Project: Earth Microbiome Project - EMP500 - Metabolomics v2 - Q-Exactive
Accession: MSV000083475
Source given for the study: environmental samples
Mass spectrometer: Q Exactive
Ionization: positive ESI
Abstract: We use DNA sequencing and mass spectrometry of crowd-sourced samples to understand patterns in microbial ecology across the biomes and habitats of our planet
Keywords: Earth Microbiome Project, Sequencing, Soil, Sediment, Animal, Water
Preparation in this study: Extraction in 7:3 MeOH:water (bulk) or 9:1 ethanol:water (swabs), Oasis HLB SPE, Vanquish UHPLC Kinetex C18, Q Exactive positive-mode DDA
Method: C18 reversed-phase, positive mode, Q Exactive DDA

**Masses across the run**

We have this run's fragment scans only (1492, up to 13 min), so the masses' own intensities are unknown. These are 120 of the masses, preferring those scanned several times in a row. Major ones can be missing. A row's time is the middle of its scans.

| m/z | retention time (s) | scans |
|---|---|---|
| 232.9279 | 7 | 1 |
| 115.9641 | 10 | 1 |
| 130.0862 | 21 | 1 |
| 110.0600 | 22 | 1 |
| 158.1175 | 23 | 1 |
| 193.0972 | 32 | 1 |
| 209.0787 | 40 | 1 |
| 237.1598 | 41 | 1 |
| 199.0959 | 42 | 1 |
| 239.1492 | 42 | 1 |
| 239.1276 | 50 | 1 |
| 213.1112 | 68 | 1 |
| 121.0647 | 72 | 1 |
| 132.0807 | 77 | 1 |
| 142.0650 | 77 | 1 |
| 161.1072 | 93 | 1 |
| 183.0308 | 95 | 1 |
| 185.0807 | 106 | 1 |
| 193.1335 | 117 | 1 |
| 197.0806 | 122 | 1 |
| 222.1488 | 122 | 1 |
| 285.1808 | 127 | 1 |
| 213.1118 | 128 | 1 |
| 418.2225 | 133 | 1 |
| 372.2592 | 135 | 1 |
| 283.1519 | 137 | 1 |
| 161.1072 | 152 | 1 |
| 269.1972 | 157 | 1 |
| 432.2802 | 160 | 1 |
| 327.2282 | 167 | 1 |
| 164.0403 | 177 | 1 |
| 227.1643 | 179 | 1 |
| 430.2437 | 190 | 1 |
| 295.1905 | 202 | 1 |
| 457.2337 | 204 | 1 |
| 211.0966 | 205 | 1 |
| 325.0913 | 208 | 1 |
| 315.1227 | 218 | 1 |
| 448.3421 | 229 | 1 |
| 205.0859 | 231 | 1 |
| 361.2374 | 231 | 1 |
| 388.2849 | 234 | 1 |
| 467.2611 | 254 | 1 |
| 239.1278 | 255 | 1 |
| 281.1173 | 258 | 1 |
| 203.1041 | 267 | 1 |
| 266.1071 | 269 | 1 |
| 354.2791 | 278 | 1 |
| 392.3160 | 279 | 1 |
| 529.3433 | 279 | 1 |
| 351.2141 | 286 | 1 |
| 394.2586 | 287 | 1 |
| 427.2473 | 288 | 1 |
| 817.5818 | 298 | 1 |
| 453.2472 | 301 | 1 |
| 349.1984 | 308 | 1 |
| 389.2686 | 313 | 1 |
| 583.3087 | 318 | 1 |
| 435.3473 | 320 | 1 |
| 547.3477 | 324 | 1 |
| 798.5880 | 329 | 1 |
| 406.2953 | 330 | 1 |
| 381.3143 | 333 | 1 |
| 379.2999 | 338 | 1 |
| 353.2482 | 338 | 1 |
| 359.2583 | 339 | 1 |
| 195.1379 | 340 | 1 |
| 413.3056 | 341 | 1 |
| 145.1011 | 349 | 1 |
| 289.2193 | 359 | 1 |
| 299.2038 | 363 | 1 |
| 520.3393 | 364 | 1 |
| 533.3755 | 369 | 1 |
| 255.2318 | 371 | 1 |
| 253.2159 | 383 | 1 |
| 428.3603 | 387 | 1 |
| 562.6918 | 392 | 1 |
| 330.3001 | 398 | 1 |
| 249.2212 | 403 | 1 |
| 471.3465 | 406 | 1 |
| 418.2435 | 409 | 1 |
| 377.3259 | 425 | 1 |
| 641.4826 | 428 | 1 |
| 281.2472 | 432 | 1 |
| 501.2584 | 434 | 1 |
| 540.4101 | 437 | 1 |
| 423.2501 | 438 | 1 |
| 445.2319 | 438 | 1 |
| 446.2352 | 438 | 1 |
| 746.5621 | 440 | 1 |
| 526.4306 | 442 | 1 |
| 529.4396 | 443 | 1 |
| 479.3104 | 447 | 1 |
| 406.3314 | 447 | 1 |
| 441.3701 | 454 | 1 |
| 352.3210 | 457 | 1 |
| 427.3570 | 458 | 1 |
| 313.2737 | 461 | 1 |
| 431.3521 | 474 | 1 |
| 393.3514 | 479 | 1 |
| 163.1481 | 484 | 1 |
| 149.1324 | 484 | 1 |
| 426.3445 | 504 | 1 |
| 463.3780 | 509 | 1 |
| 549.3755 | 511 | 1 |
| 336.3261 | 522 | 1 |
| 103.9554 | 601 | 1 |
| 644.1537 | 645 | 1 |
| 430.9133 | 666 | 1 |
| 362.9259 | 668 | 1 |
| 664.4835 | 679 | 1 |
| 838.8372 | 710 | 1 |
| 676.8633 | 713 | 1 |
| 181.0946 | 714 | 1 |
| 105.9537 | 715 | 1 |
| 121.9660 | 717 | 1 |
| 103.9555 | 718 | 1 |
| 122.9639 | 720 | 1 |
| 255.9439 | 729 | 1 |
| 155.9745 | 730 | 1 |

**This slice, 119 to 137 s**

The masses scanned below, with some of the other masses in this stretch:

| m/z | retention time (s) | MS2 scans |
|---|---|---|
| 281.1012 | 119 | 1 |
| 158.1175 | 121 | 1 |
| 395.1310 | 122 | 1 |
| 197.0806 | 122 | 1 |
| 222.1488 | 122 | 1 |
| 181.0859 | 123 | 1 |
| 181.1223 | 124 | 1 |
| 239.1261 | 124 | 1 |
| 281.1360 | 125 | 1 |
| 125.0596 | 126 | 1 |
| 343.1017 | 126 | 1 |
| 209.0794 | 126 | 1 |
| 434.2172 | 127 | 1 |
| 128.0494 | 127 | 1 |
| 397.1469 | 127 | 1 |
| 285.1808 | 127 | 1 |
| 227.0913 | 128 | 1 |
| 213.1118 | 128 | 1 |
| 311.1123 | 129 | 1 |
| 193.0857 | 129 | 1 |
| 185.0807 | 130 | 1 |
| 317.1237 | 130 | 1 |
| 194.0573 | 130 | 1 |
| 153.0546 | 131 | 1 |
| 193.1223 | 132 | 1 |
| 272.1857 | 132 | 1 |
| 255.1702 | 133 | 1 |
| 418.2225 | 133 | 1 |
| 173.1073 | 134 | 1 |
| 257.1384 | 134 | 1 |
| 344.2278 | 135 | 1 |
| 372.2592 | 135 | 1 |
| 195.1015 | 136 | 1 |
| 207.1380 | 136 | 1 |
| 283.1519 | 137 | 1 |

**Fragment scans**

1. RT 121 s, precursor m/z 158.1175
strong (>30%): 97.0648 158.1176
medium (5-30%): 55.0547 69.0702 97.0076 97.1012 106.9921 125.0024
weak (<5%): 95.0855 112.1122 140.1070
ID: The ion is C8H16NO2+. Estimated probability 1.00.
Annotated peaks:
158.1176: C8H16NO2+ (precursor)
140.1070: C8H14NO+
112.1122: C7H14N+
97.1012: C7H13+
97.0648: C6H9O+
69.0702: C5H9+
55.0547: C4H7+

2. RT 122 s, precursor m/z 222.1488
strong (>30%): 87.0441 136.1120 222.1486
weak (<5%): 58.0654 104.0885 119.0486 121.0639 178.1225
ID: The ion is C13H20NO2+. Estimated probability 0.99.
Annotated peaks:
222.1486: C13H20NO2+ (precursor)
178.1225: C11H16NO+
136.1120: C9H14N+
121.0639: C8H9O+
119.0486: C8H7O+
87.0441: C4H7O2+
58.0654: C3H8N+

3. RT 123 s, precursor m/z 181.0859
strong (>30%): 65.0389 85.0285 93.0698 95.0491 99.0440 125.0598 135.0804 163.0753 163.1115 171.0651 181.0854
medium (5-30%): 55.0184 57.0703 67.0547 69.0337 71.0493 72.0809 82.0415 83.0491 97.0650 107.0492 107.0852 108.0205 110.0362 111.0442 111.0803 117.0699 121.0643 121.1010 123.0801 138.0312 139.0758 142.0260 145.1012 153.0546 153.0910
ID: The ion is C10H13O3+. Estimated probability 0.99.
Annotated peaks:
181.0854: C10H13O3+ (precursor)
163.0753: C10H11O2+
153.0910: C9H13O2+
153.0546: C8H9O3+
139.0758: C8H11O2+
138.0312: C7H6O3+•
135.0804: C9H11O+
125.0598: C7H9O2+
123.0801: C8H11O+
121.0643: C8H9O+
117.0699: C9H9+
111.0803: C7H11O+
111.0442: C6H7O2+
110.0362: C6H6O2+•
107.0852: C8H11+
107.0492: C7H7O+
99.0440: C5H7O2+
97.0650: C6H9O+
95.0491: C6H7O+
93.0698: C7H9+
85.0285: C4H5O2+
83.0491: C5H7O+
71.0493: C4H7O+
69.0337: C4H5O+
67.0547: C5H7+
65.0389: C5H5+
57.0703: C4H9+
55.0184: C3H3O+

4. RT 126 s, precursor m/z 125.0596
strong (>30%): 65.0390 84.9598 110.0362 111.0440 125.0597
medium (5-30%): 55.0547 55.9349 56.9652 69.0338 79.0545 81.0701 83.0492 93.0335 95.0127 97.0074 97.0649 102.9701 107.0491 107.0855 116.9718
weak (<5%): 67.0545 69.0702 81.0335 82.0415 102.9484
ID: The ion is C7H9O2+. Estimated probability 1.00.
Annotated peaks:
125.0597: C7H9O2+ (precursor)
111.0440: C6H7O2+
110.0362: C6H6O2+•
107.0491: C7H7O+
97.0649: C6H9O+
95.0127: C5H3O2+
93.0335: C6H5O+
83.0492: C5H7O+
81.0701: C6H9+
79.0545: C6H7+
69.0338: C4H5O+
65.0390: C5H5+
55.0547: C4H7+

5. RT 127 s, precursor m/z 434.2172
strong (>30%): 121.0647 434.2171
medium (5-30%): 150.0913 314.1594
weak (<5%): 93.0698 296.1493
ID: Precursor ion composition C23H32NO7+; no structure assigned.
Annotated peaks:
434.2171: C23H32NO7+ (precursor)
314.1594: C15H24NO6+
150.0913: C9H12NO+
121.0647: C8H9O+

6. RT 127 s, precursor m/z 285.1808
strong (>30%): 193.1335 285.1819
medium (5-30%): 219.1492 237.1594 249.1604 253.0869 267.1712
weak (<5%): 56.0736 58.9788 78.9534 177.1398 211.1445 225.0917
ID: The ion is C14H25N2O4+. Estimated probability 0.95.
Annotated peaks:
285.1819: C14H25N2O4+ (precursor)
267.1712: C14H23N2O3+
249.1604: C14H21N2O2+
237.1594: C13H21N2O2+
219.1492: C13H19N2O+
211.1445: C11H19N2O2+
193.1335: C11H17N2O+

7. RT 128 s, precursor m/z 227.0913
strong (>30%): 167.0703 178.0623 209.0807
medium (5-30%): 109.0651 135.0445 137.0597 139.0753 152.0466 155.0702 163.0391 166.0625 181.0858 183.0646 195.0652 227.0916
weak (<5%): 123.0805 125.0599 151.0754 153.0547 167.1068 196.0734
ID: The ion is C11H15O5+. Estimated probability 1.00.
Annotated peaks:
227.0916: C11H15O5+ (precursor)
209.0807: C11H13O4+
195.0652: C10H11O4+
183.0646: C9H11O4+
181.0858: C10H13O3+
178.0623: C10H10O3+•
167.0703: C9H11O3+
166.0625: C9H10O3+•
163.0391: C9H7O3+
155.0702: C8H11O3+
151.0754: C9H11O2+
139.0753: C8H11O2+
137.0597: C8H9O2+
135.0445: C8H7O2+
109.0651: C7H9O+

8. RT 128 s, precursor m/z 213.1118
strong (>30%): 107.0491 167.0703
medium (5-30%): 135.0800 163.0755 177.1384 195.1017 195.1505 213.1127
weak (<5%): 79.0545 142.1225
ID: The ion is C11H17O4+. Estimated probability 1.00. Likely class: Phenols.
Annotated peaks:
213.1127: C11H17O4+ (precursor)
195.1017: C11H15O3+
167.0703: C9H11O3+
163.0755: C10H11O2+
135.0800: C9H11O+
107.0491: C7H7O+
79.0545: C6H7+

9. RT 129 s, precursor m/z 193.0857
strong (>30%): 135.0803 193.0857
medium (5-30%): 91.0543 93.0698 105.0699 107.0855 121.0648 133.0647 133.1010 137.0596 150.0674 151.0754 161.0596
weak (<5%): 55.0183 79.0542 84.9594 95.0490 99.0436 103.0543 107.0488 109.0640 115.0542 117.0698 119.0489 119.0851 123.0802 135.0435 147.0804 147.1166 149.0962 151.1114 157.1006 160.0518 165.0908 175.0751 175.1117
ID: The ion is C11H13O3+. Estimated probability 1.00.
Annotated peaks:
193.0857: C11H13O3+ (precursor)
175.0751: C11H11O2+
165.0908: C10H13O2+
161.0596: C10H9O2+
151.0754: C9H11O2+
150.0674: C9H10O2+•
149.0962: C10H13O+
147.0804: C10H11O+
137.0596: C8H9O2+
135.0803: C9H11O+
135.0435: C8H7O2+
133.0647: C9H9O+
123.0802: C8H11O+
121.0648: C8H9O+
119.0851: C9H11+
119.0489: C8H7O+
117.0698: C9H9+
115.0542: C9H7+
109.0640: C7H9O+
107.0855: C8H11+
107.0488: C7H7O+
105.0699: C8H9+
103.0543: C8H7+
99.0436: C5H7O2+
95.0490: C6H7O+
93.0698: C7H9+
91.0543: C7H7+
79.0542: C6H7+
55.0183: C3H3O+

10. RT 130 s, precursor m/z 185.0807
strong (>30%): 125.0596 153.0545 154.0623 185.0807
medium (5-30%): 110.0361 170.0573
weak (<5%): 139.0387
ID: 3,4,5-Trimethoxyphenol, C9H12O4, [M+H]+, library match (level 2). SMILES COc1cc(O)cc(OC)c1OC. Belongs to Benzenoids > Phenols.
Annotated peaks:
185.0807: C9H13O4+ (precursor)
154.0623: C8H10O3+•
153.0545: C8H9O3+
139.0387: C7H7O3+
125.0596: C7H9O2+

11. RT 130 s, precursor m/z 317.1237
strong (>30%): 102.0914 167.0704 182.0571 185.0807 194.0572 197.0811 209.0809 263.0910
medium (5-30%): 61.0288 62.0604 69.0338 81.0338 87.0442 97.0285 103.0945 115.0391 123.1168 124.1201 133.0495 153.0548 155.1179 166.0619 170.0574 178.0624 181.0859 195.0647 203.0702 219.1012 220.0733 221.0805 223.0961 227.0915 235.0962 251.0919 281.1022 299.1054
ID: Ion C14H21O8+, likely [M+H]+ of C14H20O8; structure open. Estimated probability 0.94.
Annotated peaks:
281.1022: C14H17O6+
263.0910: C14H15O5+
251.0919: C13H15O5+
235.0962: C13H15O4+
227.0915: C11H15O5+
223.0961: C12H15O4+
221.0805: C12H13O4+
219.1012: C13H15O3+
209.0809: C11H13O4+
203.0702: C12H11O3+
197.0811: C10H13O4+
195.0647: C10H11O4+
194.0572: C10H10O4+•
185.0807: C9H13O4+
182.0571: C9H10O4+•
181.0859: C10H13O3+
178.0624: C10H10O3+•
170.0574: C8H10O4+•
167.0704: C9H11O3+
153.0548: C8H9O3+
133.0495: C5H9O4+
123.1168: C9H15+
115.0391: C5H7O3+
97.0285: C5H5O2+
87.0442: C4H7O2+
81.0338: C5H5O+
69.0338: C4H5O+
61.0288: C2H5O2+

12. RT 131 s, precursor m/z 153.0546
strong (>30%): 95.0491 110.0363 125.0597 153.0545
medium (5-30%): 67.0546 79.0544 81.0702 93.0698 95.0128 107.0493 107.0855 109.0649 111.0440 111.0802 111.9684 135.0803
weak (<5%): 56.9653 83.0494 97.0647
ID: The ion is C8H9O3+. May be an in-source fragment. Estimated probability 1.00.
Annotated peaks:
153.0545: C8H9O3+ (precursor)
125.0597: C7H9O2+
111.0440: C6H7O2+
110.0363: C6H6O2+•
109.0649: C7H9O+
107.0493: C7H7O+
95.0491: C6H7O+
95.0128: C5H3O2+
81.0702: C6H9+
79.0544: C6H7+
67.0546: C5H7+

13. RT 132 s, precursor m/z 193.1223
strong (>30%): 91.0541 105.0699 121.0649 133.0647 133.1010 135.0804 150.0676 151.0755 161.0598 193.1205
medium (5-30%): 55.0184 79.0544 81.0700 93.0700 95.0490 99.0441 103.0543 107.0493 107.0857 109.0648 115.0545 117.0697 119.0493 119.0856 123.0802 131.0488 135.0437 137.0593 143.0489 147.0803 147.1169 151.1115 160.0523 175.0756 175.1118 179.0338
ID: The ion is C12H17O2+. Estimated probability 1.00.
Annotated peaks:
193.1205: C12H17O2+ (precursor)
175.1118: C12H15O+
151.1115: C10H15O+
151.0755: C9H11O2+
150.0676: C9H10O2+•
147.0803: C10H11O+
137.0593: C8H9O2+
135.0804: C9H11O+
135.0437: C8H7O2+
133.0647: C9H9O+
131.0488: C9H7O+
123.0802: C8H11O+
121.0649: C8H9O+
119.0856: C9H11+
119.0493: C8H7O+
117.0697: C9H9+
115.0545: C9H7+
109.0648: C7H9O+
107.0857: C8H11+
107.0493: C7H7O+
105.0699: C8H9+
103.0543: C8H7+
99.0441: C5H7O2+
95.0490: C6H7O+
93.0700: C7H9+
91.0541: C7H7+
81.0700: C6H9+
79.0544: C6H7+
55.0184: C3H3O+

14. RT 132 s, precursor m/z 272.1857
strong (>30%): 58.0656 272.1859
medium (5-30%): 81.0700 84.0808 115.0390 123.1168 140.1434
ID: Ion C14H26NO4+, likely [M+H]+ of C14H25NO4; structure open. Estimated probability 0.98. Likely class: Fatty Acyls.
Annotated peaks:
272.1859: C14H26NO4+ (precursor)
140.1434: C9H18N+
123.1168: C9H15+
115.0390: C5H7O3+
84.0808: C5H10N+
81.0700: C6H9+
58.0656: C3H8N+
Structure candidates for C14H25NO4 [M+H]+, most likely first:
COC(=O)CCC(=O)OC1CC(C)(C)NC(C)(C)C1 (25%)
CC1(C)CC(OC(=O)CCCC(=O)O)CC(C)(C)N1 (23%)
CC(CC(=O)OC1CC(C)(C)NC(C)(C)C1)C(=O)O (4%)
none of these (48%)

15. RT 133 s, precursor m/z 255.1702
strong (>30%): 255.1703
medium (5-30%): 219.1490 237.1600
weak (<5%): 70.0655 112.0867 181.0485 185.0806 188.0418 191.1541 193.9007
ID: Ion C13H23N2O3+, likely [M+H]+ of C13H22N2O3; structure open. Estimated probability 0.71.
Annotated peaks:
255.1703: C13H23N2O3+ (precursor)
237.1600: C13H21N2O2+
219.1490: C13H19N2O+
191.1541: C12H19N2+
70.0655: C4H8N+
Structure candidates for C13H22N2O3 [M+H]+, most likely first:
O=C(O)CCCCCCCCC(O)c1cnc[nH]1 (in silico) (11%)
none of these (89%)

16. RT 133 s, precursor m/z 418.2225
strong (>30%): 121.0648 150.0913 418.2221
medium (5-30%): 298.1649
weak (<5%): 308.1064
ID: The ion is C23H32NO6+. Estimated probability 0.97.
Annotated peaks:
418.2221: C23H32NO6+ (precursor)
298.1649: C15H24NO5+
150.0913: C9H12NO+
121.0648: C8H9O+

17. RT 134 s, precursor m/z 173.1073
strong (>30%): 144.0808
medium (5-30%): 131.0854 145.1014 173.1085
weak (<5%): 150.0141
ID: The ion is C11H13N2+. Estimated probability 1.00. Likely class: Indoles and derivatives.
Annotated peaks:
173.1085: C11H13N2+ (precursor)
144.0808: C10H10N+
131.0854: C10H11+

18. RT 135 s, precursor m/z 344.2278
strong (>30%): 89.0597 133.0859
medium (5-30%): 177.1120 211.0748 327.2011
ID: C14H30O8, seen as [M+NH4]+; assigned to heptaethylene glycol, OCCOCCOCCOCCOCCOCCOCCO. Estimated probability 0.96. Likely class: Organooxygen compounds.
Annotated peaks:
327.2011: C14H31O8+
177.1120: C8H17O4+
89.0597: C4H9O2+
Structure candidates for C14H30O8 [M+NH4]+, most likely first:
heptaethylene glycol, OCCOCCOCCOCCOCCOCCOCCO (96%)
none of these (4%)

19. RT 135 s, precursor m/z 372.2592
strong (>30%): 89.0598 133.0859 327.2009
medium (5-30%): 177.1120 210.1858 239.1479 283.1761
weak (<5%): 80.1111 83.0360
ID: Ion C16H38NO8+, likely [M+NH4]+ of C16H34O8; structure open. Estimated probability 0.94. Likely class: Organooxygen compounds.
Annotated peaks:
327.2009: C14H31O8+
239.1479: C10H23O6+
210.1858: C13H24NO+
177.1120: C8H17O4+
89.0598: C4H9O2+
Structure candidates for C16H34O8 [M+NH4]+, most likely first:
CCOCCOCCOCCOCCOCCOCCOCCO (20%)
none of these (80%)

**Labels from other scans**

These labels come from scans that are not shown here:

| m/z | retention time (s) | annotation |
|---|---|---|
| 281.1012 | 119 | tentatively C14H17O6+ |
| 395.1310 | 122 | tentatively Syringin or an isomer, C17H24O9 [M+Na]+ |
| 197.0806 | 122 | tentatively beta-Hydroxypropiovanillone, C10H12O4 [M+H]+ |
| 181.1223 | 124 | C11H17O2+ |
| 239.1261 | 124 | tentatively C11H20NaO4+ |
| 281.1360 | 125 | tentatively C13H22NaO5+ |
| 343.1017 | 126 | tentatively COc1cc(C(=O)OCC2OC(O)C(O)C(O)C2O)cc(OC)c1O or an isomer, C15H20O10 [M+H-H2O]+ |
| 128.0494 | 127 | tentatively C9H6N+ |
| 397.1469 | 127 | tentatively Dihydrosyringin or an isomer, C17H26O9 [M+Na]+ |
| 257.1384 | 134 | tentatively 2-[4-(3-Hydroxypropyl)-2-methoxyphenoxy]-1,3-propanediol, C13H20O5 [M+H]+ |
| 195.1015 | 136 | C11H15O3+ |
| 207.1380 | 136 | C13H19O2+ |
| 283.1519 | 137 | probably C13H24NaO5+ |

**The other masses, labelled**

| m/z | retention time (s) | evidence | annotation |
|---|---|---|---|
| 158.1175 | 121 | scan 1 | C8H16NO2+ |
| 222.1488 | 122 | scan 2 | C13H20NO2+ |
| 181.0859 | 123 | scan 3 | C10H13O3+ |
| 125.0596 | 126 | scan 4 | C7H9O2+ |
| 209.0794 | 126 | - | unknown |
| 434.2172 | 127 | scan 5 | C23H32NO7+ |
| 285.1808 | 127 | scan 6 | C14H25N2O4+ |
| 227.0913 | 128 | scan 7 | C11H15O5+ |
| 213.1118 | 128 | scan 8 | C11H17O4+ |
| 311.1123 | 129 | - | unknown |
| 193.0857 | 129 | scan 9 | C11H13O3+ |
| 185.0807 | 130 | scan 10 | putatively 3,4,5-Trimethoxyphenol, C9H12O4 [M+H]+ |
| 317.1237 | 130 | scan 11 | probably C14H20O8 [M+H]+ |
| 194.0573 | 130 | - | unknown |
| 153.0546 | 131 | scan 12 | C8H9O3+ |
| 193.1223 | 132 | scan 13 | C12H17O2+ |
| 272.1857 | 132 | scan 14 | probably C14H25NO4 [M+H]+ |
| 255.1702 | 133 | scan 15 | probably C13H22N2O3 [M+H]+ |
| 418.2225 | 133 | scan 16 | C23H32NO6+ |
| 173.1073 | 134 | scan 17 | C11H13N2+ |
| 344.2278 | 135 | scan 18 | heptaethylene glycol, C14H30O8 [M+NH4]+, usually a lab contaminant |
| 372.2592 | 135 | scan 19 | probably C16H34O8 [M+NH4]+ |